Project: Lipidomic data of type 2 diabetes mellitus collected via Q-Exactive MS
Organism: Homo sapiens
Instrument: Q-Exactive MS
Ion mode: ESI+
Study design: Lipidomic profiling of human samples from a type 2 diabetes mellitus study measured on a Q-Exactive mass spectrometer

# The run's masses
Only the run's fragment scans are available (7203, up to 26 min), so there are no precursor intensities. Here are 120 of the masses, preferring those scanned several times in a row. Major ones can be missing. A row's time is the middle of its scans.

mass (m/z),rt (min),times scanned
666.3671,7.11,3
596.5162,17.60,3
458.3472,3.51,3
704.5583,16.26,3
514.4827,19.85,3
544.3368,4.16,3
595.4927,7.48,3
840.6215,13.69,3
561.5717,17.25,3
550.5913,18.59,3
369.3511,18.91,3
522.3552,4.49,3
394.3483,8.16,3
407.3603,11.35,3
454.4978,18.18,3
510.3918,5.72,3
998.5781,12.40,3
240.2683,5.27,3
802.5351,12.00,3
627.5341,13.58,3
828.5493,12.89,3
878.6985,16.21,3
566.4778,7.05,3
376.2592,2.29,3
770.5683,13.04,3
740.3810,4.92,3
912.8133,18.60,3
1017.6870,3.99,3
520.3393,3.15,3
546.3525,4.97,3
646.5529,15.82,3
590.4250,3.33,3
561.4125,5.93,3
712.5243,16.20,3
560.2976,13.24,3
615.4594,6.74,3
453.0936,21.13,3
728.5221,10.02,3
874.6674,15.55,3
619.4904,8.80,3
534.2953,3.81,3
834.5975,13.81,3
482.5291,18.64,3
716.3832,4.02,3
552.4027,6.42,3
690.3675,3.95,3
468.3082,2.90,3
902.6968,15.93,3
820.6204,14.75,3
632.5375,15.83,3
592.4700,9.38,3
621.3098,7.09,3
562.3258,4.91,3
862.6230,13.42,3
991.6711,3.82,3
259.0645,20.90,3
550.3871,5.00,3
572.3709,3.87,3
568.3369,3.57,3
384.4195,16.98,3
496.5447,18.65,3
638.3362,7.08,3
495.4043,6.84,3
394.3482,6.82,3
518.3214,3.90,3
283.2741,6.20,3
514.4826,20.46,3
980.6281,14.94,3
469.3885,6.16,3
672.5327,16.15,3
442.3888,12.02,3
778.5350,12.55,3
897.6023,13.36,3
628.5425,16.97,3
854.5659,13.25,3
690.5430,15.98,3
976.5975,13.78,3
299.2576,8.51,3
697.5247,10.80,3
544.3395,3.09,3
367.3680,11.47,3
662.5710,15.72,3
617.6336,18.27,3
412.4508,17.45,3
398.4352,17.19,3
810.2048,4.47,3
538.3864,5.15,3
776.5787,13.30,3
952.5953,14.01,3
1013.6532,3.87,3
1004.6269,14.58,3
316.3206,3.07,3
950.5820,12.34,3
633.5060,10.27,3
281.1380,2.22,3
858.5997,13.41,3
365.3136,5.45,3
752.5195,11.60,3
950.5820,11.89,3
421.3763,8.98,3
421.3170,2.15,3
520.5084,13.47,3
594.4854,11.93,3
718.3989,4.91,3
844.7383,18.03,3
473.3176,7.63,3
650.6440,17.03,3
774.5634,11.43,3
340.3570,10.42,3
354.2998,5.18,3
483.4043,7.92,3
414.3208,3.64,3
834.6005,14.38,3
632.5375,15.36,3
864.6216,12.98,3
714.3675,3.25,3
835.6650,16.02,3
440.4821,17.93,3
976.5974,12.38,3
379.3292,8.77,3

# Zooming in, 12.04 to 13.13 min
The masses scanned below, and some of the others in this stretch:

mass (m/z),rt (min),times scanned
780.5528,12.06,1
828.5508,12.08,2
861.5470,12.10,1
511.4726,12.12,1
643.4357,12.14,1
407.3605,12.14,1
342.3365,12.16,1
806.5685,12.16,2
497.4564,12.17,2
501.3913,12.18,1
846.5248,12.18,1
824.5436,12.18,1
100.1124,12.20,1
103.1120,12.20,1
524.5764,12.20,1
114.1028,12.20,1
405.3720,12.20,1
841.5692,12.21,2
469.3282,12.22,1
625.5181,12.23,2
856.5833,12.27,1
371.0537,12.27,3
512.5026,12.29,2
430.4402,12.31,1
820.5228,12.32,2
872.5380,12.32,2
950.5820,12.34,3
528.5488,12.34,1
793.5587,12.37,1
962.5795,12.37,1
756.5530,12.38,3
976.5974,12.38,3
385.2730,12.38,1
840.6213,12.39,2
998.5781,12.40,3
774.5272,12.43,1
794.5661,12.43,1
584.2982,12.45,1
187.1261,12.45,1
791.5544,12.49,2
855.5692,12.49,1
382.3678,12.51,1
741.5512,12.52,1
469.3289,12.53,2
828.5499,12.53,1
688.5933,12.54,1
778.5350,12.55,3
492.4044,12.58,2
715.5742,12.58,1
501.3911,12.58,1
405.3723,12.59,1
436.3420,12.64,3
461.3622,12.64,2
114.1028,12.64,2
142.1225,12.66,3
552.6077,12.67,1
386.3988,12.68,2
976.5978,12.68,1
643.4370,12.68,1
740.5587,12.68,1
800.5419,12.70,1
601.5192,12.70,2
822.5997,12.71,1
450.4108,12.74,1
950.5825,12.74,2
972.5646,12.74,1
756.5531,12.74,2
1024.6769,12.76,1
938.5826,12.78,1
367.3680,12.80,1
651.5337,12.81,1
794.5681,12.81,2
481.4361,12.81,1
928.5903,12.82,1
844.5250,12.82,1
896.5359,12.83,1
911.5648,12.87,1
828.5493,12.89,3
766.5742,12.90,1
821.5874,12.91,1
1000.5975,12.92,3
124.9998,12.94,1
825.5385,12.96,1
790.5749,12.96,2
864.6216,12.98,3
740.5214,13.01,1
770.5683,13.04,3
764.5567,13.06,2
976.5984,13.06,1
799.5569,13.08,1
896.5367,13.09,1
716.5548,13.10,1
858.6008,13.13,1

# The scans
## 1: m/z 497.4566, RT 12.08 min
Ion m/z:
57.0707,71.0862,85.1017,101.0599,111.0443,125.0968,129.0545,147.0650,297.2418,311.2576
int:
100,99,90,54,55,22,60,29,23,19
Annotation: The ion is C31H61O4+. (p = 0.99). Likely class: Fatty Acyls.
Peak formulas, by exact mass:
147.0650 C6H11O4+
129.0545 C6H9O3+
125.0968 C8H13O+
111.0443 C6H7O2+
101.0599 C5H9O2+
85.1017 C6H13+
71.0862 C5H11+
57.0707 C4H9+

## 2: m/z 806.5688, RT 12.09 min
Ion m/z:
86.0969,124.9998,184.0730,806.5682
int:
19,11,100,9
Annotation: [M+H]+ of PC 38:6, C46H80NO8P (rule-based lipid annotation).
Peak formulas, by exact mass:
806.5682 C46H81NO8P+ (precursor)
184.0730 C5H15NO4P+
124.9998 C2H6O4P+
86.0969 C5H12N+

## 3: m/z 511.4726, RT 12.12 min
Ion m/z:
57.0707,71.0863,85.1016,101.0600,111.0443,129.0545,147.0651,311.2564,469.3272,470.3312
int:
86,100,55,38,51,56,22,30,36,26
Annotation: The ion is C32H63O4+. (p = 0.99).
Peak formulas, by exact mass:
147.0651 C6H11O4+
129.0545 C6H9O3+
111.0443 C6H7O2+
101.0600 C5H9O2+
85.1016 C6H13+
71.0863 C5H11+
57.0707 C4H9+

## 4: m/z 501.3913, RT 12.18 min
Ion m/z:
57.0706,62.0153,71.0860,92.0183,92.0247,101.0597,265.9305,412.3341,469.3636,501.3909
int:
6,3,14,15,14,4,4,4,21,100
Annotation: By mass alone: 101.0597 C5H9O2+, 92.0247 C4H2N3+, 71.0860 C5H11+. No confident formula. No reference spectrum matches.

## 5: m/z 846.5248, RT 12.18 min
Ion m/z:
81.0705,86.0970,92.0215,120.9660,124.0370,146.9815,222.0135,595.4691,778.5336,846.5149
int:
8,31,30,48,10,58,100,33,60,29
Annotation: Probably PS 39:5, C45H78NO10P, as [M+Na]+. Another ion of the same compound would help confirm this. (p = 0.87).
Peak formulas, by exact mass:
595.4691 C37H64NaO4+
222.0135 C4H10NNaO6P+
146.9815 C2H5NaO4P+
124.0370 C4H7NNaO2+
86.0970 C5H12N+
81.0705 C6H9+

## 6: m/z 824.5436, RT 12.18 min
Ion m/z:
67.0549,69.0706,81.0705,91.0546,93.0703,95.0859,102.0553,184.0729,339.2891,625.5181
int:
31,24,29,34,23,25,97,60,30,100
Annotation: Elutes with scan 5, and the two masses fit one molecule, C45H78NO10P, as [M+Na]+ there and [M+H]+ here. The ion is then C45H79NO10P+.
Peak formulas, by exact mass:
339.2891 C21H39O3+
184.0729 C5H15NO4P+
102.0553 C4H8NO2+
95.0859 C7H11+
93.0703 C7H9+
91.0546 C7H7+
81.0705 C6H9+
69.0706 C5H9+
67.0549 C5H7+

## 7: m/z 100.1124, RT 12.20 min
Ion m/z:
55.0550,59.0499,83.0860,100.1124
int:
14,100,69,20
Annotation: The ion is C6H14N+.

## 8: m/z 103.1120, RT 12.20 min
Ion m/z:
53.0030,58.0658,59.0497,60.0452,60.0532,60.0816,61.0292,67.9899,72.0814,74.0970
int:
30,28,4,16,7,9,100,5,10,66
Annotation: By mass alone: 74.0970 C4H12N+, 72.0814 C4H10N+. No confident formula. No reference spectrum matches.

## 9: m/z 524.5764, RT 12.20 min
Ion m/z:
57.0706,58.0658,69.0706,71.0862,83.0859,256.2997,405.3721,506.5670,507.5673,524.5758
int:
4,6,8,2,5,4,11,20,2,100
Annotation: Ion C35H74NO+, likely [M+H]+ of C35H73NO; structure open. (p = 0.89).
Structure candidates for C35H73NO [M+H]+, most likely first:
18-(heptadecylamino)octadecan-7-ol, CCCCCCCCCCCCCCCCCNCCCCCCCCCCCC(O)CCCCCC, p=0.08
CCCCCCCCCCCCCCCCCNCC(O)CCCCCCCCCCCCCCCC (in silico), p=0.07
other, p=0.85
Peak formulas, by exact mass:
524.5758 C35H74NO+ (precursor)
506.5670 C35H72N+ (loss of H2O)
256.2997 C17H38N+
83.0859 C6H11+
71.0862 C5H11+
69.0706 C5H9+
58.0658 C3H8N+
57.0706 C4H9+

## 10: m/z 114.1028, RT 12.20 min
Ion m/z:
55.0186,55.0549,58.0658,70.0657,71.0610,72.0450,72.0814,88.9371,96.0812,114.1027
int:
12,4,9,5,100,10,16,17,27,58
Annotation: Ion C5H12N3+, likely [M+H]+ of C5H11N3; structure open. (p = 0.73).
Peak formulas, by exact mass:
114.1027 C5H12N3+ (precursor)
72.0814 C4H10N+ (loss of CH2N2)
71.0610 C3H7N2+ (loss of C2H5N)
70.0657 C4H8N+ (loss of CH4N2)
58.0658 C3H8N+ (loss of C2H4N2)
55.0549 C4H7+ (loss of CH5N3)

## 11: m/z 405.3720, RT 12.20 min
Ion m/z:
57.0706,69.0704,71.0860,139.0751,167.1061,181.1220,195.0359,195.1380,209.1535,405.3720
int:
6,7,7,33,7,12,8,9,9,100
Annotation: By mass alone: 71.0860 C5H11+, 69.0704 C5H9+. No confident formula. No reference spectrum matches.

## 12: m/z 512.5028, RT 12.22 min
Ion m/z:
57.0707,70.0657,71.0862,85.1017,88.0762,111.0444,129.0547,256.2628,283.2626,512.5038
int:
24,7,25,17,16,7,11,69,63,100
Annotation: The ion is C32H66NO3+.

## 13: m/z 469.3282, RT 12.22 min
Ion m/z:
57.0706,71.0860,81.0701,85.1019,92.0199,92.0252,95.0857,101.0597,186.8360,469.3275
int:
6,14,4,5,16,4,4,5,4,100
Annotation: Best ion formula, uncertain: C28H46NaO4+. A better scan would help confirm this. (p = 0.72).
Structure candidates for C28H46O4 [M+Na]+, most likely first:
bis(2-propylheptyl) benzene-1,2-dicarboxylate, CCCCCC(CCC)COC(=O)c1ccccc1C(=O)OCC(CCC)CCCCC, p=0.22
bis(2-ethyloctyl) benzene-1,2-dicarboxylate, CCCCCCC(CC)COC(=O)c1ccccc1C(=O)OCC(CC)CCCCCC, p=0.10
CCCCCC(CCC)COC(=O)c1ccccc1C(=O)OCC(CCC)CC(C)CC, p=0.04
CCCCC(CCC)CCOC(=O)c1ccccc1C(=O)OCC(CCC)CC(C)CC, p=0.03
other, p=0.61
Peak formulas, by exact mass:
469.3275 C28H46NaO4+ (precursor)
101.0597 C5H9O2+
95.0857 C7H11+
92.0252 C6H4O+•
85.1019 C6H13+
81.0701 C6H9+
71.0860 C5H11+
57.0706 C4H9+

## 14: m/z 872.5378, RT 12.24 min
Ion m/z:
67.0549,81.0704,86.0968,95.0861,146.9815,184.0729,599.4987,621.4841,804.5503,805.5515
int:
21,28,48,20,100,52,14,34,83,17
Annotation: By mass alone: 95.0861 C7H11+, 86.0968 C5H12N+, 81.0704 C6H9+, 67.0549 C5H7+. No confident formula. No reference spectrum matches.

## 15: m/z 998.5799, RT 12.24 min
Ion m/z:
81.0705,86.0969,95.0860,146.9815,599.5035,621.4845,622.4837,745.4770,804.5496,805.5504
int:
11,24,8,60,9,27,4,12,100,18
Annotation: By mass alone: 95.0860 C7H11+, 86.0969 C5H12N+, 81.0705 C6H9+. No confident formula. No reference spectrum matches.

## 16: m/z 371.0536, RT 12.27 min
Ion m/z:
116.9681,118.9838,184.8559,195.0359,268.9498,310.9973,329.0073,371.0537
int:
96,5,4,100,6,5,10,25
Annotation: Likely metal adduct ion. (p = 0.78)

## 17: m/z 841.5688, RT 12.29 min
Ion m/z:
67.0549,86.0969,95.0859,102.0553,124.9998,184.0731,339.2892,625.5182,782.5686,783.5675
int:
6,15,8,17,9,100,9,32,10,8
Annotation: Comes out with scan 5, and the two masses fit one molecule, C45H78NO10P, as [M+Na]+ there and [M+NH4]+ here. The ion is then C45H82N2O10P+.
Peak formulas, by exact mass:
783.5675 C43H80N2O8P+ (loss of C2H2O2)
339.2892 C21H39O3+
184.0731 C5H15NO4P+
124.9998 C2H6O4P+
102.0553 C4H8NO2+
95.0859 C7H11+
86.0969 C5H12N+
67.0549 C5H7+

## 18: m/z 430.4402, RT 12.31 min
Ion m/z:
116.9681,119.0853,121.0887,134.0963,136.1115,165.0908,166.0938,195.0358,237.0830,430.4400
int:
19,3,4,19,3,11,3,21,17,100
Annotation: By mass alone: 134.0963 C9H12N+, 119.0853 C9H11+. No confident formula. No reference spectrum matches.

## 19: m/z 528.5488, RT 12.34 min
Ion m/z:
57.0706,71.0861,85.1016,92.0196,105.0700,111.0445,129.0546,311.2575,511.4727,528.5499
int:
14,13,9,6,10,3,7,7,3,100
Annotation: Ion C37H70N+, likely [M+H]+ of C37H69N; structure open. (p = 0.80).
Structure candidates for C37H69N [M+H]+, most likely first:
CCCCCCCCCCCCCCCCCCNCCCCCCCCCCCCCc1ccccc1 (in silico), p=0.06
CCCCCCCCCCCCCCCCCCN(C)CCCCCCCCCCCCc1ccccc1 (in silico), p=0.04
other, p=0.90
Peak formulas, by exact mass:
528.5499 C37H70N+ (precursor)
105.0700 C8H9+
85.1016 C6H13+
71.0861 C5H11+
57.0706 C4H9+

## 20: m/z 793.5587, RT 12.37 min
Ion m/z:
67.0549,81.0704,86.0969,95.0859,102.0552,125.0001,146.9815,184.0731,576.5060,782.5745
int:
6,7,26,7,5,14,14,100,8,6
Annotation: By mass alone: 95.0859 C7H11+, 86.0969 C5H12N+, 81.0704 C6H9+, 67.0549 C5H7+. No confident formula. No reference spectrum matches.

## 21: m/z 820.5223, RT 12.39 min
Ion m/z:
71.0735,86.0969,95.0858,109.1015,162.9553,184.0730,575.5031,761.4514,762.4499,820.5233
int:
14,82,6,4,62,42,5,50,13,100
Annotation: Losses from the precursor: C3H9N to 761.4514. By mass alone: 95.0858 C7H11+, 86.0969 C5H12N+. No confident formula. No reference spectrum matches.

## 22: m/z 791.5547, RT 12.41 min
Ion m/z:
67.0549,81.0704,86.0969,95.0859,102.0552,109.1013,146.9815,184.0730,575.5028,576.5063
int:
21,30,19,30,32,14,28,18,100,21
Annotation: Best ion formula, uncertain: C41H80N2O10P+. Another ion of the same compound would help confirm this. (p = 0.78).
Peak formulas, by exact mass:
575.5028 C32H67N2O6+
184.0730 C5H15NO4P+
109.1013 C8H13+
102.0552 C4H8NO2+
95.0859 C7H11+
86.0969 C5H12N+
81.0704 C6H9+
67.0549 C5H7+

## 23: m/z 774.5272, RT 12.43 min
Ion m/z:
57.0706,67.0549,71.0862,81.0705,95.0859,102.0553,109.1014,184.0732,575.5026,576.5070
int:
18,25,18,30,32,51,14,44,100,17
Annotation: The ion is C41H77NO10P+. (p = 0.97). Likely class: Glycerophospholipids.
Peak formulas, by exact mass:
184.0732 C5H15NO4P+
109.1014 C8H13+
102.0553 C4H8NO2+
95.0859 C7H11+
81.0705 C6H9+
71.0862 C5H11+
67.0549 C5H7+
57.0706 C4H9+

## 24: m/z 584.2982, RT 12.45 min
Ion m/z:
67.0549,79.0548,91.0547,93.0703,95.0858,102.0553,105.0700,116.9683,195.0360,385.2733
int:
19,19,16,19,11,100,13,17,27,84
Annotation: By mass alone: 105.0700 C8H9+, 102.0553 C4H8NO2+, 95.0858 C7H11+, 93.0703 C7H9+, 91.0547 C7H7+, 79.0548 C6H7+, 67.0549 C5H7+. Commonly read as 91.0547 (benzyl or tropylium), though other structures fit. No confident formula. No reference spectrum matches.

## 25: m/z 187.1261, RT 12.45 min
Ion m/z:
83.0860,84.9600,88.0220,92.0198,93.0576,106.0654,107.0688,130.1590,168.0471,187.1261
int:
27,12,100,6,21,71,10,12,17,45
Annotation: [M+H]+ of C9H18N2S; a weak lead is 3-cyclohexyl-1,1-dimethylthiourea, CN(C)C(=S)NC1CCCCC1 or something close to it. (p = 0.52).
Structure candidates for C9H18N2S [M+H]+, most likely first:
3-cyclohexyl-1,1-dimethylthiourea, CN(C)C(=S)NC1CCCCC1, p=0.36
other, p=0.64
Peak formulas, by exact mass:
187.1261 C9H19N2S+ (precursor)
93.0576 C6H7N+•
88.0220 C3H6NS+ (loss of C6H13N)
83.0860 C6H11+

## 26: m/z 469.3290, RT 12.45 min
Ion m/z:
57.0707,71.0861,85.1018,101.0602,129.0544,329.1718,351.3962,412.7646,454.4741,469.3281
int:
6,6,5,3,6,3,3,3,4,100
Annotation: Best ion formula, uncertain: C28H46NaO4+. A better scan would help confirm this. (p = 0.69).
Structure candidates for C28H46O4 [M+Na]+, most likely first:
bis(2-ethyloctyl) benzene-1,2-dicarboxylate, CCCCCCC(CC)COC(=O)c1ccccc1C(=O)OCC(CC)CCCCCC, p=0.11
bis(2-propylheptyl) benzene-1,2-dicarboxylate, CCCCCC(CCC)COC(=O)c1ccccc1C(=O)OCC(CCC)CCCCC, p=0.07
CCCCCC(CCC)COC(=O)c1ccccc1C(=O)OCC(CCC)CC(C)CC, p=0.05
CCCCC(CCC)CCOC(=O)c1ccccc1C(=O)OCC(CCC)CC(C)CC, p=0.04
bis(4-methyl-2-propylhexyl) benzene-1,2-dicarboxylate, CCCC(COC(=O)c1ccccc1C(=O)OCC(CCC)CC(C)CC)CC(C)CC, p=0.04
other, p=0.69
Peak formulas, by exact mass:
469.3281 C28H46NaO4+ (precursor)
129.0544 C6H9O3+
101.0602 C5H9O2+
85.1018 C6H13+
71.0861 C5H11+
57.0707 C4H9+

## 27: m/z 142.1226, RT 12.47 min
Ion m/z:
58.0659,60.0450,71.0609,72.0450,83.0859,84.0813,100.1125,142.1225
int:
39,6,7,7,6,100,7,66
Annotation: Ion C8H16NO+, likely [M+H]+ of C8H15NO; structure open. (p = 0.72).
Peak formulas, by exact mass:
142.1225 C8H16NO+ (precursor)
100.1125 C6H14N+ (loss of C2H2O)
84.0813 C5H10N+ (loss of C3H6O)
83.0859 C6H11+ (loss of C2H5NO)
72.0450 C3H6NO+ (loss of C5H10)
60.0450 C2H6NO+ (loss of C6H10)
58.0659 C3H8N+ (loss of C5H8O)

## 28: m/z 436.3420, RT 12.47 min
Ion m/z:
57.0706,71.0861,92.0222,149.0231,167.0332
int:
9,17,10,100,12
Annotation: Ion C26H46NO4+, likely [M+NH4]+ of C26H42O4; structure open. (p = 0.92).
Structure candidates for C26H42O4 [M+NH4]+, most likely first:
Dinonyl phthalate, CCCCCCCCCOC(=O)c1ccccc1C(=O)OCCCCCCCCC, p=0.11
Octyl decyl phthalate, CCCCCCCCCCOC(=O)c1ccccc1C(=O)OCCCCCCCC, p=0.05
1-O-heptyl 2-O-undecyl benzene-1,2-dicarboxylate, CCCCCCCCCCCOC(=O)c1ccccc1C(=O)OCCCCCCC, p=0.04
bis(2-ethylheptyl) benzene-1,2-dicarboxylate, CCCCCC(CC)COC(=O)c1ccccc1C(=O)OCC(CC)CCCCC, p=0.03
other, p=0.77
Peak formulas, by exact mass:
149.0231 C8H5O3+
71.0861 C5H11+
57.0706 C4H9+

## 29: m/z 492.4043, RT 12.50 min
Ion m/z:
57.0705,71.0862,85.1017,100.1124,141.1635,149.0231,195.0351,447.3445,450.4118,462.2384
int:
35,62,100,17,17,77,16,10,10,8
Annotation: [M+NH4]+ of C30H50O4; a weak lead is Diundecyl phthalate, CCCCCCCCCCCOC(=O)c1ccccc1C(=O)OCCCCCCCCCCC or something close to it. (p = 0.57).
Structure candidates for C30H50O4 [M+NH4]+, most likely first:
Diundecyl phthalate, CCCCCCCCCCCOC(=O)c1ccccc1C(=O)OCCCCCCCCCCC, p=0.09
1-O-decyl 2-O-dodecyl benzene-1,2-dicarboxylate, CCCCCCCCCCCCOC(=O)c1ccccc1C(=O)OCCCCCCCCCC, p=0.04
bis(9-methyldecyl) benzene-1,2-dicarboxylate, CC(C)CCCCCCCCOC(=O)c1ccccc1C(=O)OCCCCCCCCC(C)C, p=0.03
other, p=0.84
Peak formulas, by exact mass:
149.0231 C8H5O3+
141.1635 C10H21+
85.1017 C6H13+
71.0862 C5H11+
57.0705 C4H9+

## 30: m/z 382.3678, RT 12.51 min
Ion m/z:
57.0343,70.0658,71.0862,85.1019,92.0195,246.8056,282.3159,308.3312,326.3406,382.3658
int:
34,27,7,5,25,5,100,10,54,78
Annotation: By mass alone: 85.1019 C6H13+, 71.0862 C5H11+, 70.0658 C4H8N+. Commonly read as 70.0658 (proline immonium), though other structures fit. No confident formula. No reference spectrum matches.

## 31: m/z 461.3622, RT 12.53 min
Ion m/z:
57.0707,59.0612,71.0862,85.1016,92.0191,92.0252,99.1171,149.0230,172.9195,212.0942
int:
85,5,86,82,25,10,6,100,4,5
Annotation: [M+H]+ of C29H48O4; a weak lead is CC(C)CCCCCCCCOC(=O)c1ccccc1C(=O)OCCCCCCCC(C)C or something close to it. (p = 0.51).
Structure candidates for C29H48O4 [M+H]+, most likely first:
CC(C)CCCCCCCCOC(=O)c1ccccc1C(=O)OCCCCCCCC(C)C, p=0.16
1-O-decyl 2-O-undecyl benzene-1,2-dicarboxylate, CCCCCCCCCCCOC(=O)c1ccccc1C(=O)OCCCCCCCCCC, p=0.08
CC(C)CCCCCCCCCCOC(=O)c1ccccc1C(=O)OCCCCCC(C)C, p=0.05
1-O-decyl 2-O-(9-methyldecyl) benzene-1,2-dicarboxylate, CCCCCCCCCCOC(=O)c1ccccc1C(=O)OCCCCCCCCC(C)C, p=0.04
2-O-(8-methylnonyl) 1-O-undecyl benzene-1,2-dicarboxylate, CCCCCCCCCCCOC(=O)c1ccccc1C(=O)OCCCCCCCC(C)C, p=0.03
other, p=0.64
Peak formulas, by exact mass:
149.0230 C8H5O3+
99.1171 C7H15+
85.1016 C6H13+
71.0862 C5H11+
57.0707 C4H9+

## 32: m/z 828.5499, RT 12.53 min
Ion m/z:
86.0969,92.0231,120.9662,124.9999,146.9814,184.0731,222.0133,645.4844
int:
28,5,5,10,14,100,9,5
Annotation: Best ion formula, uncertain: C46H80NNaO8P+. (p = 0.85).
Peak formulas, by exact mass:
645.4844 C34H71NaO7P+
146.9814 C2H5NaO4P+
86.0969 C5H12N+

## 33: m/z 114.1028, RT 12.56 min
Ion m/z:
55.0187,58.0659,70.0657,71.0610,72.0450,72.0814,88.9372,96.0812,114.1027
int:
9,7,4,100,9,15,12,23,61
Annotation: Ion C5H12N3+, likely [M+H]+ of C5H11N3; structure open. (p = 0.73).
Peak formulas, by exact mass:
114.1027 C5H12N3+ (precursor)
72.0814 C4H10N+ (loss of CH2N2)
71.0610 C3H7N2+ (loss of C2H5N)
70.0657 C4H8N+ (loss of CH4N2)
58.0659 C3H8N+ (loss of C2H4N2)

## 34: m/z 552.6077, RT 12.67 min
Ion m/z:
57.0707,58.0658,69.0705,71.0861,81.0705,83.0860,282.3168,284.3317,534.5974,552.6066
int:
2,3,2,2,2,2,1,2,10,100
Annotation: Ion C37H78NO+, likely [M+H]+ of C37H77NO; structure open. (p = 0.83).
Structure candidates for C37H77NO [M+H]+, most likely first:
CCCCCCCCCCCCCCCCCCN(C)CC(O)CCCCCCCCCCCCCCCC (in silico), p=0.12
other, p=0.88
Peak formulas, by exact mass:
552.6066 C37H78NO+ (precursor)
534.5974 C37H76N+ (loss of H2O)
284.3317 C19H42N+
282.3168 C19H40N+
83.0860 C6H11+
81.0705 C6H9+
71.0861 C5H11+
69.0705 C5H9+
58.0658 C3H8N+
57.0707 C4H9+

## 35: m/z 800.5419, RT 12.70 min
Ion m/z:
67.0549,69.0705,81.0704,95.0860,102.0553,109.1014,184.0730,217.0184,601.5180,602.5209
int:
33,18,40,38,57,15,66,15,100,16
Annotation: Ion C43H79NO10P+, likely [M+H]+ of C43H78NO10P; structure open. (p = 0.93).
Structure candidates for C43H78NO10P [M+H]+, most likely first:
CCCCCC=CCC=CCCCCCCCC(=O)OC(COC(=O)CCCCCCCC=CCCCCCCCC)COP(=O)(O)OCCNCC(=O)O (in silico), p=0.17
other, p=0.83
Peak formulas, by exact mass:
184.0730 C5H15NO4P+
109.1014 C8H13+
102.0553 C4H8NO2+
95.0860 C7H11+
81.0704 C6H9+
69.0705 C5H9+
67.0549 C5H7+

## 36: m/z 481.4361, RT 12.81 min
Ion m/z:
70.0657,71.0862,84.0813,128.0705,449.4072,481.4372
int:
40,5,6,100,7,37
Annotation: Best ion formula, uncertain: C29H57N2O3+. Another ion of the same compound would help confirm this. (p = 0.69).
Peak formulas, by exact mass:
481.4372 C29H57N2O3+ (precursor)
128.0705 C6H10NO2+
84.0813 C5H10N+
71.0862 C5H11+
70.0657 C4H8N+

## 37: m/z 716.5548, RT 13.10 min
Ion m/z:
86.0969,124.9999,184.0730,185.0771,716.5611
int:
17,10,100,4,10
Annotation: Ion C40H79NO7P+, likely [M+H]+ of C40H78NO7P; structure open. (p = 0.98).
Peak formulas, by exact mass:
716.5611 C40H79NO7P+ (precursor)
184.0730 C5H15NO4P+
124.9999 C2H6O4P+
86.0969 C5H12N+

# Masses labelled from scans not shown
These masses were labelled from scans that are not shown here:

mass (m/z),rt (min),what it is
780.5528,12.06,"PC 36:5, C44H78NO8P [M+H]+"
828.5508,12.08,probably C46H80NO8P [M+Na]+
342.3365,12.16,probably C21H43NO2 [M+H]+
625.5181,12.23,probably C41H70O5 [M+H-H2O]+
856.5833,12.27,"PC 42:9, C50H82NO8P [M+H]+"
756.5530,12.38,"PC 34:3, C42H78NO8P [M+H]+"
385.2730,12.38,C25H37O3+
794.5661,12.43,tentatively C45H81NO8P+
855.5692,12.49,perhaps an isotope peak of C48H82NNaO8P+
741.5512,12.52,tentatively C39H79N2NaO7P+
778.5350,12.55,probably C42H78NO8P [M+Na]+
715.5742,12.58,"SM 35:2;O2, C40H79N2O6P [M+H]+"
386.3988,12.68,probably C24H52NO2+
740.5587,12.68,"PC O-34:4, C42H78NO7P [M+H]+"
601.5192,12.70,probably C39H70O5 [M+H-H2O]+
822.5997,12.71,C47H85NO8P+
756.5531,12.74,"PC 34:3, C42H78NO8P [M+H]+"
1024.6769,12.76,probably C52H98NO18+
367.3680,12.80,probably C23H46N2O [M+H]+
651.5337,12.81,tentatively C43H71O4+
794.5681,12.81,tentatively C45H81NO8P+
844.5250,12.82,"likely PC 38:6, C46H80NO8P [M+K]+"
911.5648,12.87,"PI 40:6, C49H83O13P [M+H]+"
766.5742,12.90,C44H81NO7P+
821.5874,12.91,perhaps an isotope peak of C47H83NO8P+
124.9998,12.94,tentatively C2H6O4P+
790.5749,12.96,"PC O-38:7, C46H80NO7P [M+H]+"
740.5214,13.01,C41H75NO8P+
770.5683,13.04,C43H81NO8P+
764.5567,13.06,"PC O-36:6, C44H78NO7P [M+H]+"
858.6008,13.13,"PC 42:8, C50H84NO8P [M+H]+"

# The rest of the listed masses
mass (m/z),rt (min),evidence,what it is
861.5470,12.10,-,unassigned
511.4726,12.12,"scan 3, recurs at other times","C32H63O4+ (perhaps background, or a peak's tail)"
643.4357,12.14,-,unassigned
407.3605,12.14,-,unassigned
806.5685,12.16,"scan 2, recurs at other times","PC 38:6, C46H80NO8P [M+H]+ (perhaps background, or a peak's tail)"
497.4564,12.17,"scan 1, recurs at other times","C31H61O4+ (perhaps background, or a peak's tail)"
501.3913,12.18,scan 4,unassigned
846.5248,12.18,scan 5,"likely PS 39:5, C45H78NO10P [M+Na]+"
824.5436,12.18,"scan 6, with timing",probably [M+H]+ of the molecule that gives 846.5248 (likely PS 39:5)
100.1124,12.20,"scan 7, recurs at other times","probably C6H14N+ (perhaps background, or a peak's tail)"
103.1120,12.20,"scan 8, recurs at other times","unassigned (perhaps background, or a peak's tail)"
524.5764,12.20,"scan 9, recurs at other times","probably C35H73NO [M+H]+ (perhaps background, or a peak's tail)"
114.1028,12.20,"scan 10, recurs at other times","probably C5H11N3 [M+H]+ (perhaps background, or a peak's tail)"
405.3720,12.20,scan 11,unassigned
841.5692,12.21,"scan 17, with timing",probably [M+NH4]+ of the molecule that gives 846.5248 (likely PS 39:5)
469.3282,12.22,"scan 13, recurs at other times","tentatively C28H46NaO4+ (perhaps background, or a peak's tail)"
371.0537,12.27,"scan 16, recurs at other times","probably a metal adduct ion (perhaps background, or a peak's tail)"
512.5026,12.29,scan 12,probably C32H66NO3+
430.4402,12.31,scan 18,unassigned
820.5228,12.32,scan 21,unassigned
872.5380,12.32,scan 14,unassigned
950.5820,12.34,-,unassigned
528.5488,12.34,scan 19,probably C37H69N [M+H]+
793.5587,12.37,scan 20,unassigned
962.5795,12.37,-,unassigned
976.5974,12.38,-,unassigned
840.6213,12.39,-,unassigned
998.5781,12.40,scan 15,unassigned
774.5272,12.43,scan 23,C41H77NO10P+
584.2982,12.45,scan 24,unassigned
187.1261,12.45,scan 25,"tentatively 3-cyclohexyl-1,1-dimethylthiourea or an isomer, C9H18N2S [M+H]+"
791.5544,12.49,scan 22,tentatively C41H80N2O10P+
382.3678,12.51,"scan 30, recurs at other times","unassigned (perhaps background, or a peak's tail)"
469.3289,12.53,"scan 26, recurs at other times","tentatively C28H46NaO4+ (perhaps background, or a peak's tail)"
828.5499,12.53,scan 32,tentatively C46H80NNaO8P+
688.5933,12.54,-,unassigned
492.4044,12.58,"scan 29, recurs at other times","tentatively Diundecyl phthalate or an isomer, C30H50O4 [M+NH4]+, usually a lab contaminant (perhaps background, or a peak's tail)"
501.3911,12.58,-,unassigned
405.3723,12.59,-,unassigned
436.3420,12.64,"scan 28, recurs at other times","probably C26H42O4 [M+NH4]+ (perhaps background, or a peak's tail)"
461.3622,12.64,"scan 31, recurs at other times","tentatively CC(C)CCCCCCCCOC(=O)c1ccccc1C(=O)OCCCCCCCC(C)C or an isomer, C29H48O4 [M+H]+, usually a lab contaminant (perhaps background, or a peak's tail)"
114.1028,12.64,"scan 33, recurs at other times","probably C5H11N3 [M+H]+ (perhaps background, or a peak's tail)"
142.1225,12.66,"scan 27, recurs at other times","probably C8H15NO [M+H]+ (perhaps background, or a peak's tail)"
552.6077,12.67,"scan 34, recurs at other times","probably C37H77NO [M+H]+ (perhaps background, or a peak's tail)"
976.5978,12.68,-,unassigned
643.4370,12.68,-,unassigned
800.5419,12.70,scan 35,probably C43H78NO10P [M+H]+
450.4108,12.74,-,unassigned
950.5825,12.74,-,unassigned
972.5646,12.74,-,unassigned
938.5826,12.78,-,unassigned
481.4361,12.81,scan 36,tentatively C29H57N2O3+
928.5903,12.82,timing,probably [M+NH4]+ of the molecule that gives 911.5648 (PI 40:6)
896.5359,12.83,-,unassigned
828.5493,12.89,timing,probably [M+Na]+ of the molecule that gives 844.5250 (likely PC 38:6)
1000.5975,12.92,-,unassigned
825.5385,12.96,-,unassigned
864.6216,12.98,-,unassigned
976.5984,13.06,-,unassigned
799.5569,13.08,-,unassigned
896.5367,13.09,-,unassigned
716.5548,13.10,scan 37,probably C40H78NO7P [M+H]+

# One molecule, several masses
- At 12.18 min, 3 masses probably come from one molecule, likely PS 39:5 (C45H78NO10P): 846.5248 [M+Na]+, 824.5436 [M+H]+ and 841.5692 [M+NH4]+.
- At 12.82 min, 2 masses probably come from one molecule, likely PC 38:6 (C46H80NO8P): 844.5250 [M+K]+ and 828.5493 [M+Na]+.
- At 12.87 min, 2 masses probably come from one molecule, PI 40:6 (C49H83O13P): 911.5648 [M+H]+ and 928.5903 [M+NH4]+.